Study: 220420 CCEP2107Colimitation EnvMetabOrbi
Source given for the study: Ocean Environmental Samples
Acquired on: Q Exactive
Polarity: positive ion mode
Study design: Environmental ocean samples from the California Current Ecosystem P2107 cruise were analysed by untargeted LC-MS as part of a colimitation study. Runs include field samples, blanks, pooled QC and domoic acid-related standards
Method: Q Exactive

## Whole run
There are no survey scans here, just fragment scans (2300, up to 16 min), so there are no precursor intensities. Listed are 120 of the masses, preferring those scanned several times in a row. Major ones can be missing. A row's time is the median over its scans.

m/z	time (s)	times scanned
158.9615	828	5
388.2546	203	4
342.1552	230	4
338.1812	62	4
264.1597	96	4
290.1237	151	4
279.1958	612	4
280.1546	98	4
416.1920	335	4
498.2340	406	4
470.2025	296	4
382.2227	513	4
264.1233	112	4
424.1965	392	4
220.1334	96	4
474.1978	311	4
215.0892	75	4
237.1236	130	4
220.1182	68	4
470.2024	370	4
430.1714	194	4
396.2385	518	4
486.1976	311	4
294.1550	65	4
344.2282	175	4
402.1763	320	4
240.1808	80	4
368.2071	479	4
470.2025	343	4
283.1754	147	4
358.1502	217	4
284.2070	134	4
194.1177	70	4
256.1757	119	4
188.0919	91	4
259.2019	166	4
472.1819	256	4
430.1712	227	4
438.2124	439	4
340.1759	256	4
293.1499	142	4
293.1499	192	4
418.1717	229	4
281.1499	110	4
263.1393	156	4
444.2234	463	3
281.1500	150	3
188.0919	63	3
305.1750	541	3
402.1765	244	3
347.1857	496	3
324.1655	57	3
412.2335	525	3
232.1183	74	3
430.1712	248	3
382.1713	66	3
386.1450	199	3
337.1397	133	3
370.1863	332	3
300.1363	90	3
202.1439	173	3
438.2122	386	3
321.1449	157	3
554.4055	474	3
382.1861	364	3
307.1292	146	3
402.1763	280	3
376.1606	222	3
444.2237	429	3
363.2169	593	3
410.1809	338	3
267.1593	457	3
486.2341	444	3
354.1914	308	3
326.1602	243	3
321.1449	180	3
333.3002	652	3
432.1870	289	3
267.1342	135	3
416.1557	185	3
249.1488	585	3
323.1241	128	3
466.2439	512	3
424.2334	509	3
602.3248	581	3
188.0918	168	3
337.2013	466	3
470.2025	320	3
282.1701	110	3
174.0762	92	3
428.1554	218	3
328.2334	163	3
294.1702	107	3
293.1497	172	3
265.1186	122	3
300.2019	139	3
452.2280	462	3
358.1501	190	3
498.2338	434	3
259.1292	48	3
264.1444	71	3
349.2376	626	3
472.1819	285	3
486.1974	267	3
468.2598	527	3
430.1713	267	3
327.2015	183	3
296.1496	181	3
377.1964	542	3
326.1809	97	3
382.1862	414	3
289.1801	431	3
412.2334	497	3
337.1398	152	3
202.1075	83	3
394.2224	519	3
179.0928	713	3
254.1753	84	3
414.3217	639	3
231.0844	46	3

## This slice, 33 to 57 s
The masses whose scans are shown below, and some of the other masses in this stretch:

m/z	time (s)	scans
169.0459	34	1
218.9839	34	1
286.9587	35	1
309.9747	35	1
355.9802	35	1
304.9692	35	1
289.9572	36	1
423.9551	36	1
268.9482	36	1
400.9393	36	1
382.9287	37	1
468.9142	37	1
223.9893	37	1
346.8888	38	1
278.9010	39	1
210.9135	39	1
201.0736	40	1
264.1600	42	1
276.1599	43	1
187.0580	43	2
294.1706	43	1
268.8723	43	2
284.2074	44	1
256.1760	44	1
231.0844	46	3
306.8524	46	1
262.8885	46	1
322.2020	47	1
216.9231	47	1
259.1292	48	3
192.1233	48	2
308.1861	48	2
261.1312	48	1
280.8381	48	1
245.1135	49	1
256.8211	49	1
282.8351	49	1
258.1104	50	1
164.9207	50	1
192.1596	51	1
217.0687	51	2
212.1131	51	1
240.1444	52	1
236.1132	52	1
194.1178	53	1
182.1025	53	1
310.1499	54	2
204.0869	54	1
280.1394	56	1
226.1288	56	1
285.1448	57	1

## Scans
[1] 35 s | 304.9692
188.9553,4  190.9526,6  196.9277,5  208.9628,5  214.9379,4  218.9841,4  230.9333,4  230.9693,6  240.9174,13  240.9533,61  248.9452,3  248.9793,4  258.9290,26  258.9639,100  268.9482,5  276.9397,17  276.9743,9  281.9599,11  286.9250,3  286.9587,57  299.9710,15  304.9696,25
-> Reads as inorganic or metal-containing ion. Estimated probability 0.80.

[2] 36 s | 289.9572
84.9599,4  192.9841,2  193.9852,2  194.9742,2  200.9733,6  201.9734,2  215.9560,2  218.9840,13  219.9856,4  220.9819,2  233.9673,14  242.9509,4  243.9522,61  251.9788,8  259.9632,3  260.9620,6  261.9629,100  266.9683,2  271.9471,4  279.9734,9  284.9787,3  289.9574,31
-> Reads as inorganic or metal-containing ion. Estimated probability 0.80.

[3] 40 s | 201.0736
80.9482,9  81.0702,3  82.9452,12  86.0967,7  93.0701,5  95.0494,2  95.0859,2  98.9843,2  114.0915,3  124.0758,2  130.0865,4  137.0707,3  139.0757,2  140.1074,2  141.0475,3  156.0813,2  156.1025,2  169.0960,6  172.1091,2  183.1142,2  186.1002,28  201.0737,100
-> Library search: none. Formula: undetermined. Fragments with one fitting formula: 137.0707 C7H9N2O+, 124.0758 C7H10NO+.

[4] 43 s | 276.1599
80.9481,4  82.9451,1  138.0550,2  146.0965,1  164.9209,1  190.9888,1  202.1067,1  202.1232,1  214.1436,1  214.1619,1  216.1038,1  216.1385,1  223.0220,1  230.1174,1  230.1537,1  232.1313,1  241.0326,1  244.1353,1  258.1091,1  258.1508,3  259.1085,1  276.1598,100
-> The ion is C16H22NO3+. A better scan would help confirm this.

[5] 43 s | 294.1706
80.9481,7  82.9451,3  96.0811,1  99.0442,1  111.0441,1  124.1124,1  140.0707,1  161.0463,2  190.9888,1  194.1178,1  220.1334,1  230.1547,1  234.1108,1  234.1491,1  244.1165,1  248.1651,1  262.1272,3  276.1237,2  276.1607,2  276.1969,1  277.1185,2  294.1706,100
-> The ion is C16H24NO4+. A better scan would help confirm this.

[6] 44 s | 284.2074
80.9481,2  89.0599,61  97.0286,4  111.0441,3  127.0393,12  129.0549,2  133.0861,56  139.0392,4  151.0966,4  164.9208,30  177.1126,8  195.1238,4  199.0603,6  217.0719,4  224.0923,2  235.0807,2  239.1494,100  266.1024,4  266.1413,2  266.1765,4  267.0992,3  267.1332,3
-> Likely formula C12H26O6 ([M+NH4]+, ion C12H30NO6+). Estimated probability 0.84. Class: Organooxygen compounds.
Fragment ions:
239.1494 C10H23O6+ (loss of C2H7N)
195.1238 C8H19O5+ (loss of C4H11NO)
151.0966 C6H15O4+
133.0861 C6H13O3+
127.0393 C6H7O3+
97.0286 C5H5O2+
89.0599 C4H9O2+
Chance of each structure for C12H26O6 [M+NH4]+:
3,6,9,12,15-Pentaoxaheptadecan-1-ol, CCOCCOCCOCCOCCOCCO, p=0.16
other, p=0.84

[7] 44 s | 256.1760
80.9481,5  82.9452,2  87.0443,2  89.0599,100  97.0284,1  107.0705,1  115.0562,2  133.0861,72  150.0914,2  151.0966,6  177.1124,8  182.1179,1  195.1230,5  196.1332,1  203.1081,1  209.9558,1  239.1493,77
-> C10H22O6, seen as [M+NH4]+; assigned to pentaethylene glycol, OCCOCCOCCOCCOCCO. Estimated probability 0.91. Class: Organooxygen compounds.
Fragment ions:
239.1493 C10H23O6+ (loss of NH3)
195.1230 C8H19O5+ (piece *OCCOCCOCCOCCO)
177.1124 C8H17O4+ (piece *CCOCCOCCOCCO)
151.0966 C6H15O4+ (piece *OCCOCCOCCO)
133.0861 C6H13O3+ (piece *CCOCCOCCO)
89.0599 C4H9O2+ (piece *CCOCCO)
Chance of each structure for C10H22O6 [M+NH4]+:
pentaethylene glycol, OCCOCCOCCOCCOCCO, p=0.91
other, p=0.09

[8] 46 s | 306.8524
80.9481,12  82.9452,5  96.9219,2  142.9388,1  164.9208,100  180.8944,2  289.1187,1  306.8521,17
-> Reads as inorganic or metal-containing ion. Estimated probability 0.80.

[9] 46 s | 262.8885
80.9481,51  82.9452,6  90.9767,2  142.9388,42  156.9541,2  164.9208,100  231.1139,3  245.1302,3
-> Reads as inorganic or metal-containing ion. Estimated probability 0.80.

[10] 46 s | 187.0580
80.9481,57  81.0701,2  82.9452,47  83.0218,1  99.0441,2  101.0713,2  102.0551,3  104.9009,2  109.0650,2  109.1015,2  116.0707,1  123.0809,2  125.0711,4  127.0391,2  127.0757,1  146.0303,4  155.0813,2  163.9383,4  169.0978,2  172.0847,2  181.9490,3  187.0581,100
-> Ion formula probably C6H12NaO5+.

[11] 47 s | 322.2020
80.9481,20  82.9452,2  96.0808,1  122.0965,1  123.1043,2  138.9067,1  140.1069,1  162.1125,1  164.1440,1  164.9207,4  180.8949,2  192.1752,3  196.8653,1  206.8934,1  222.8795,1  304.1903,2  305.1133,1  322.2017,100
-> Ion formula probably C18H28NO4+. A better scan would help confirm this.

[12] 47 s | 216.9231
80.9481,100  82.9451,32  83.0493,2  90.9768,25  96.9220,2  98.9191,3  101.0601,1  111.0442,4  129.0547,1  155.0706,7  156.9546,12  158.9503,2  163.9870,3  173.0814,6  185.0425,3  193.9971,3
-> Reads as salt cluster ion (C2O2ClF3Na3+). Estimated probability 0.97.

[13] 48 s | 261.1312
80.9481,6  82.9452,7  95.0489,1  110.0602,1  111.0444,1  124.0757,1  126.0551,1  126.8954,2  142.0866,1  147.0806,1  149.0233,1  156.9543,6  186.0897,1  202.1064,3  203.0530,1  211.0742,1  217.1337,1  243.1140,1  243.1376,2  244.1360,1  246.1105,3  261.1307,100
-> Elutes with scan 7, and together they fit one molecule, C10H22O6, as [M+NH4]+ there and [M+Na]+ here. That would make the ion C10H22NaO6+.

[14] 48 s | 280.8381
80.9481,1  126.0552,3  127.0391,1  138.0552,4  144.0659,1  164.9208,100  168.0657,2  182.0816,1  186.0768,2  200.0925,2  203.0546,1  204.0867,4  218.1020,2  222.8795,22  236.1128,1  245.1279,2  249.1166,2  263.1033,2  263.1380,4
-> Reads as inorganic or metal-containing ion. A better scan would help confirm this. Estimated probability 0.78.

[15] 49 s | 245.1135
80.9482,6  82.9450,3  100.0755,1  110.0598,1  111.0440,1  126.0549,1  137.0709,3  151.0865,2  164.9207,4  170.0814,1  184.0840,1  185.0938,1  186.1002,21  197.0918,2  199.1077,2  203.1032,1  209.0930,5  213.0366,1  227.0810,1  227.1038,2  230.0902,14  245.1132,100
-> [M+H]+ of C10H16N2O5, probably Palythine, COC1=C(NCC(=O)O)CC(O)(CO)CC1=N. Estimated probability 0.75. Class: Carboxylic acids and derivatives.
Fragment ions:
245.1132 C10H17N2O5+ precursor
230.0902 C9H14N2O5+•
227.1038 C10H15N2O4+ (loss of H2O)
209.0930 C10H13N2O3+ (loss of 2 H2O)
203.1032 C8H15N2O4+ (loss of C2H2O)
199.1077 C9H15N2O3+ (loss of CH2O2)
197.0918 C9H13N2O3+ (loss of CH4O2)
170.0814 C8H12NO3+ (piece *C1=C(OC)C(=N)CC(O)(CO)C1)
151.0865 C8H11N2O+ (loss of C2H6O4)
137.0709 C7H9N2O+
126.0549 C6H8NO2+
111.0440 C6H7O2+
110.0598 C6H8NO+
100.0755 C5H10NO+
Chance of each structure for C10H16N2O5 [M+H]+:
Palythine, COC1=C(NCC(=O)O)CC(O)(CO)CC1=N, p=0.75
other, p=0.25

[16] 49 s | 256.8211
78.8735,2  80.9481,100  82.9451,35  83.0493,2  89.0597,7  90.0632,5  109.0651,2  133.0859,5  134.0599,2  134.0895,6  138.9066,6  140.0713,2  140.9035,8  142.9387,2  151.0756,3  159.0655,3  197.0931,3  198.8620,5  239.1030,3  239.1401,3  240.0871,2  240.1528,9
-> Reads as inorganic or metal-containing ion. Estimated probability 0.80.

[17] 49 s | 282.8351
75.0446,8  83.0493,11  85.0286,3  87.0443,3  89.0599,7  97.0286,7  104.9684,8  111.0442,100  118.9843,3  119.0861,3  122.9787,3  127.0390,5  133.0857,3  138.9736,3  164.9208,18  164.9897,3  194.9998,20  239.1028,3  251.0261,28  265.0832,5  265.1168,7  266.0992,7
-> Reads as inorganic or metal-containing ion. A better scan would help confirm this. Estimated probability 0.78.

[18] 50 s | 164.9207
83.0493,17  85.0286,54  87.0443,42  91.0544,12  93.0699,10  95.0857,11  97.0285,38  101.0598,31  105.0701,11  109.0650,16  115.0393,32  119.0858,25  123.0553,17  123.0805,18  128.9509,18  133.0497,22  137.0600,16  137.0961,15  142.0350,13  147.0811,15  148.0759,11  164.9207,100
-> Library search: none. Formula: undetermined.

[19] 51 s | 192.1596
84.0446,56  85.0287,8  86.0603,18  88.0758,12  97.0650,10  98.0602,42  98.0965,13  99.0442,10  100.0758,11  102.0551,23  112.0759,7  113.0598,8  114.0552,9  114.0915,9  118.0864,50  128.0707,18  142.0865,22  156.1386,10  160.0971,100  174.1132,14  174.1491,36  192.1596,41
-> Likely formula C9H21NO3 ([M+H]+, ion C9H22NO3+). Estimated probability 0.91.
Fragment ions:
192.1596 C9H22NO3+ precursor
174.1491 C9H20NO2+ (loss of H2O)
156.1386 C9H18NO+ (loss of 2 H2O)
118.0864 C5H12NO2+ (loss of C4H10O)
114.0915 C6H12NO+
112.0759 C6H10NO+
102.0551 C4H8NO2+
100.0758 C5H10NO+
99.0442 C5H7O2+
98.0965 C6H12N+
98.0602 C5H8NO+
97.0650 C6H9O+
88.0758 C4H10NO+
86.0603 C4H8NO+
85.0287 C4H5O2+
84.0446 C4H6NO+

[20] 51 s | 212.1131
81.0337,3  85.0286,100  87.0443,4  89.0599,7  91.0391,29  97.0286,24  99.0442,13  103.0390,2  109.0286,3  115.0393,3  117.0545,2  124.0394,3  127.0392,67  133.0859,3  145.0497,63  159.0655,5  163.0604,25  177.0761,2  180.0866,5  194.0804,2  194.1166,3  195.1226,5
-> Tentatively Methyl beta-galactoside, COC1OC(CO)C(O)C(O)C1O or a related isomer (C7H14O6, [M+NH4]+). Estimated probability 0.51. Class: Organooxygen compounds.
Fragment ions:
180.0866 C6H14NO5+ (loss of CH4O)
163.0604 C6H11O5+
159.0655 C7H11O4+ (loss of 2 H2O + NH3)
145.0497 C6H9O4+
127.0392 C6H7O3+
99.0442 C5H7O2+
97.0286 C5H5O2+
91.0391 C3H7O3+
89.0599 C4H9O2+
85.0286 C4H5O2+

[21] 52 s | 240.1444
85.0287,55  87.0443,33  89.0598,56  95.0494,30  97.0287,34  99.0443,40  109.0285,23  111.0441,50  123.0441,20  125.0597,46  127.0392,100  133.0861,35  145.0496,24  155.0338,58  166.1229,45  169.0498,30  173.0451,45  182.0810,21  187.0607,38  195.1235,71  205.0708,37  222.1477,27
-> Ion formula probably C9H22NO6+. This spectrum alone may not be enough to confirm it. Estimated probability 0.80.
Fragment ions:
195.1235 C8H19O5+ (loss of CH3NO)
145.0496 C6H9O4+
133.0861 C6H13O3+
127.0392 C6H7O3+
125.0597 C7H9O2+
123.0441 C7H7O2+
111.0441 C6H7O2+
109.0285 C6H5O2+
99.0443 C5H7O2+
97.0287 C5H5O2+
95.0494 C6H7O+
89.0598 C4H9O2+
87.0443 C4H7O2+
85.0287 C4H5O2+

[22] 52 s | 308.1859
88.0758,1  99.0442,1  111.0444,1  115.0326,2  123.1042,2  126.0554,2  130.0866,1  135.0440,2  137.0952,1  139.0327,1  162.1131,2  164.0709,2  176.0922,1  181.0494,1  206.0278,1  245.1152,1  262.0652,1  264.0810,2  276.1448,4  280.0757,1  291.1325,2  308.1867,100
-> Ion formula probably C17H26NO4+. A better scan would help confirm this. Estimated probability 0.79.
Fragment ions:
308.1867 C17H26NO4+ precursor
181.0494 C9H9O4+
176.0922 C7H14NO4+
164.0709 C9H10NO2+
162.1131 C7H16NO3+
135.0440 C8H7O2+
130.0866 C6H12NO2+
126.0554 C6H8NO2+
111.0444 C6H7O2+
99.0442 C5H7O2+
88.0758 C4H10NO+

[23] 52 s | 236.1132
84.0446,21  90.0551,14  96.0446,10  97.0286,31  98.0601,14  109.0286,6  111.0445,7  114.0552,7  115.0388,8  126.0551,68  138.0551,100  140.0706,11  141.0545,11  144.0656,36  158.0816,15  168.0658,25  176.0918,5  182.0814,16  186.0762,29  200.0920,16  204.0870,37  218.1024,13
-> Likely Methyl 2-acetamido-2-deoxy-glucopyranoside, COC1OC(CO)C(O)C(O)C1NC(C)=O or a close isomer (C9H17NO6, [M+H]+). Estimated probability 0.77. Class: Organooxygen compounds.
Fragment ions:
218.1024 C9H16NO5+ (loss of H2O)
204.0870 C8H14NO5+ (loss of CH4O)
200.0920 C9H14NO4+ (loss of 2 H2O)
186.0762 C8H12NO4+
182.0814 C9H12NO3+ (loss of 3 H2O)
176.0918 C7H14NO4+ (loss of C2H4O2)
168.0658 C8H10NO3+
158.0816 C7H12NO3+ (loss of C2H6O3)
144.0656 C6H10NO3+ (loss of C3H8O3)
141.0545 C7H9O3+
140.0706 C7H10NO2+
138.0551 C7H8NO2+
126.0551 C6H8NO2+
115.0388 C5H7O3+
114.0552 C5H8NO2+
111.0445 C6H7O2+
109.0286 C6H5O2+
98.0601 C5H8NO+
97.0286 C5H5O2+
96.0446 C5H6NO+
90.0551 C3H8NO2+
84.0446 C4H6NO+

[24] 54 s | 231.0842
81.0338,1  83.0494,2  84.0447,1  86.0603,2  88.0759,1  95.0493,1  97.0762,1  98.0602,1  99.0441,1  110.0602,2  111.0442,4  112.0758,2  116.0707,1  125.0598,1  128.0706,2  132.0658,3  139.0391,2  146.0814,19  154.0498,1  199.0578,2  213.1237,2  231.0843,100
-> Likely formula C8H16O6 ([M+Na]+, ion C8H16NaO6+).

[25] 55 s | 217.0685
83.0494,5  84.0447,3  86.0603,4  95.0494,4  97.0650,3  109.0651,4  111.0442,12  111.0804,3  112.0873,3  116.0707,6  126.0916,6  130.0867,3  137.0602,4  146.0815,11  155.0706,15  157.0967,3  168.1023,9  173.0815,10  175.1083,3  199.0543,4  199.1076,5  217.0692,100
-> Comes out with scan 20, and the two masses fit one molecule, C7H14O6, as [M+NH4]+ there and [M+Na]+ here. From this scan alone: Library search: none. Formula: undetermined. Fragments with one fitting formula: 86.0603 C4H8NO+, 84.0447 C4H6NO+. Often a marker: 84.0447 (glutamate or glutamine fragment); isomers are possible.

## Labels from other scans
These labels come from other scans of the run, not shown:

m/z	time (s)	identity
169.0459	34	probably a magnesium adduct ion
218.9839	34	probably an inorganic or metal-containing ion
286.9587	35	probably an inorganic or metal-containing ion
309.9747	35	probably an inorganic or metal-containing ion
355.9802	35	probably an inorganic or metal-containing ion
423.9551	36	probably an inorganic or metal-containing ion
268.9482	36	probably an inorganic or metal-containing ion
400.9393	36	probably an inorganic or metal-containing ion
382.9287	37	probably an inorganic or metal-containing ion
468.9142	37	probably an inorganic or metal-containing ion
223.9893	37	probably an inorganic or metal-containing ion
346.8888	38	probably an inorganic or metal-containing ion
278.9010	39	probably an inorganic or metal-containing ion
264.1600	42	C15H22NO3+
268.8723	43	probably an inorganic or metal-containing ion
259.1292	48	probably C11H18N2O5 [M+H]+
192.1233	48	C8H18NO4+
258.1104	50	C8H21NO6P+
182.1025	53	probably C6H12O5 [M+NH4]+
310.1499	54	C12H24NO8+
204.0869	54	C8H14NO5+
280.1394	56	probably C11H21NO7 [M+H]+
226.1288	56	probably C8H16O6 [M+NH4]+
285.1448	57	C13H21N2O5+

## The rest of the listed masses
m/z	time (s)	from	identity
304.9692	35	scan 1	probably an inorganic or metal-containing ion
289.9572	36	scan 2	probably an inorganic or metal-containing ion
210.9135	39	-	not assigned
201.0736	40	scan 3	not assigned
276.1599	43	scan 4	probably C16H22NO3+
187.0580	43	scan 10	tentatively C6H12NaO5+
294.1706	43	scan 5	probably C16H24NO4+
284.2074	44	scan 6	probably C12H26O6 [M+NH4]+
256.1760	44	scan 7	pentaethylene glycol, C10H22O6 [M+NH4]+, usually a lab contaminant
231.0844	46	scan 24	probably C8H16O6 [M+Na]+
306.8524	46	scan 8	probably an inorganic or metal-containing ion
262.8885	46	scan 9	probably an inorganic or metal-containing ion
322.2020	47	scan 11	tentatively C18H28NO4+
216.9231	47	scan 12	probably a salt cluster ion
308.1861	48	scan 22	tentatively C17H26NO4+
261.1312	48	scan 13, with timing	probably [M+Na]+ of the molecule that gives 256.1760 (pentaethylene glycol), usually a lab contaminant
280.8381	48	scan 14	probably an inorganic or metal-containing ion
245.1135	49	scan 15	likely Palythine, C10H16N2O5 [M+H]+
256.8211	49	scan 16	probably an inorganic or metal-containing ion
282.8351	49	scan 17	probably an inorganic or metal-containing ion
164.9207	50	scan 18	not assigned
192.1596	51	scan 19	probably C9H21NO3 [M+H]+
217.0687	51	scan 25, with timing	probably [M+Na]+ of the molecule that gives 212.1131 (tentatively Methyl beta-galactoside or an isomer)
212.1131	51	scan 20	tentatively Methyl beta-galactoside or an isomer, C7H14O6 [M+NH4]+
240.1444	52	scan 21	tentatively C9H22NO6+
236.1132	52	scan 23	likely Methyl 2-acetamido-2-deoxy-glucopyranoside or an isomer, C9H17NO6 [M+H]+
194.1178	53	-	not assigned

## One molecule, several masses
- At 44 s, 2 masses probably come from one molecule, pentaethylene glycol (C10H22O6), usually a lab contaminant: 256.1760 [M+NH4]+ and 261.1312 [M+Na]+.
- At 51 s, 2 masses probably come from one molecule, tentatively Methyl beta-galactoside or an isomer (C7H14O6): 212.1131 [M+NH4]+ and 217.0687 [M+Na]+.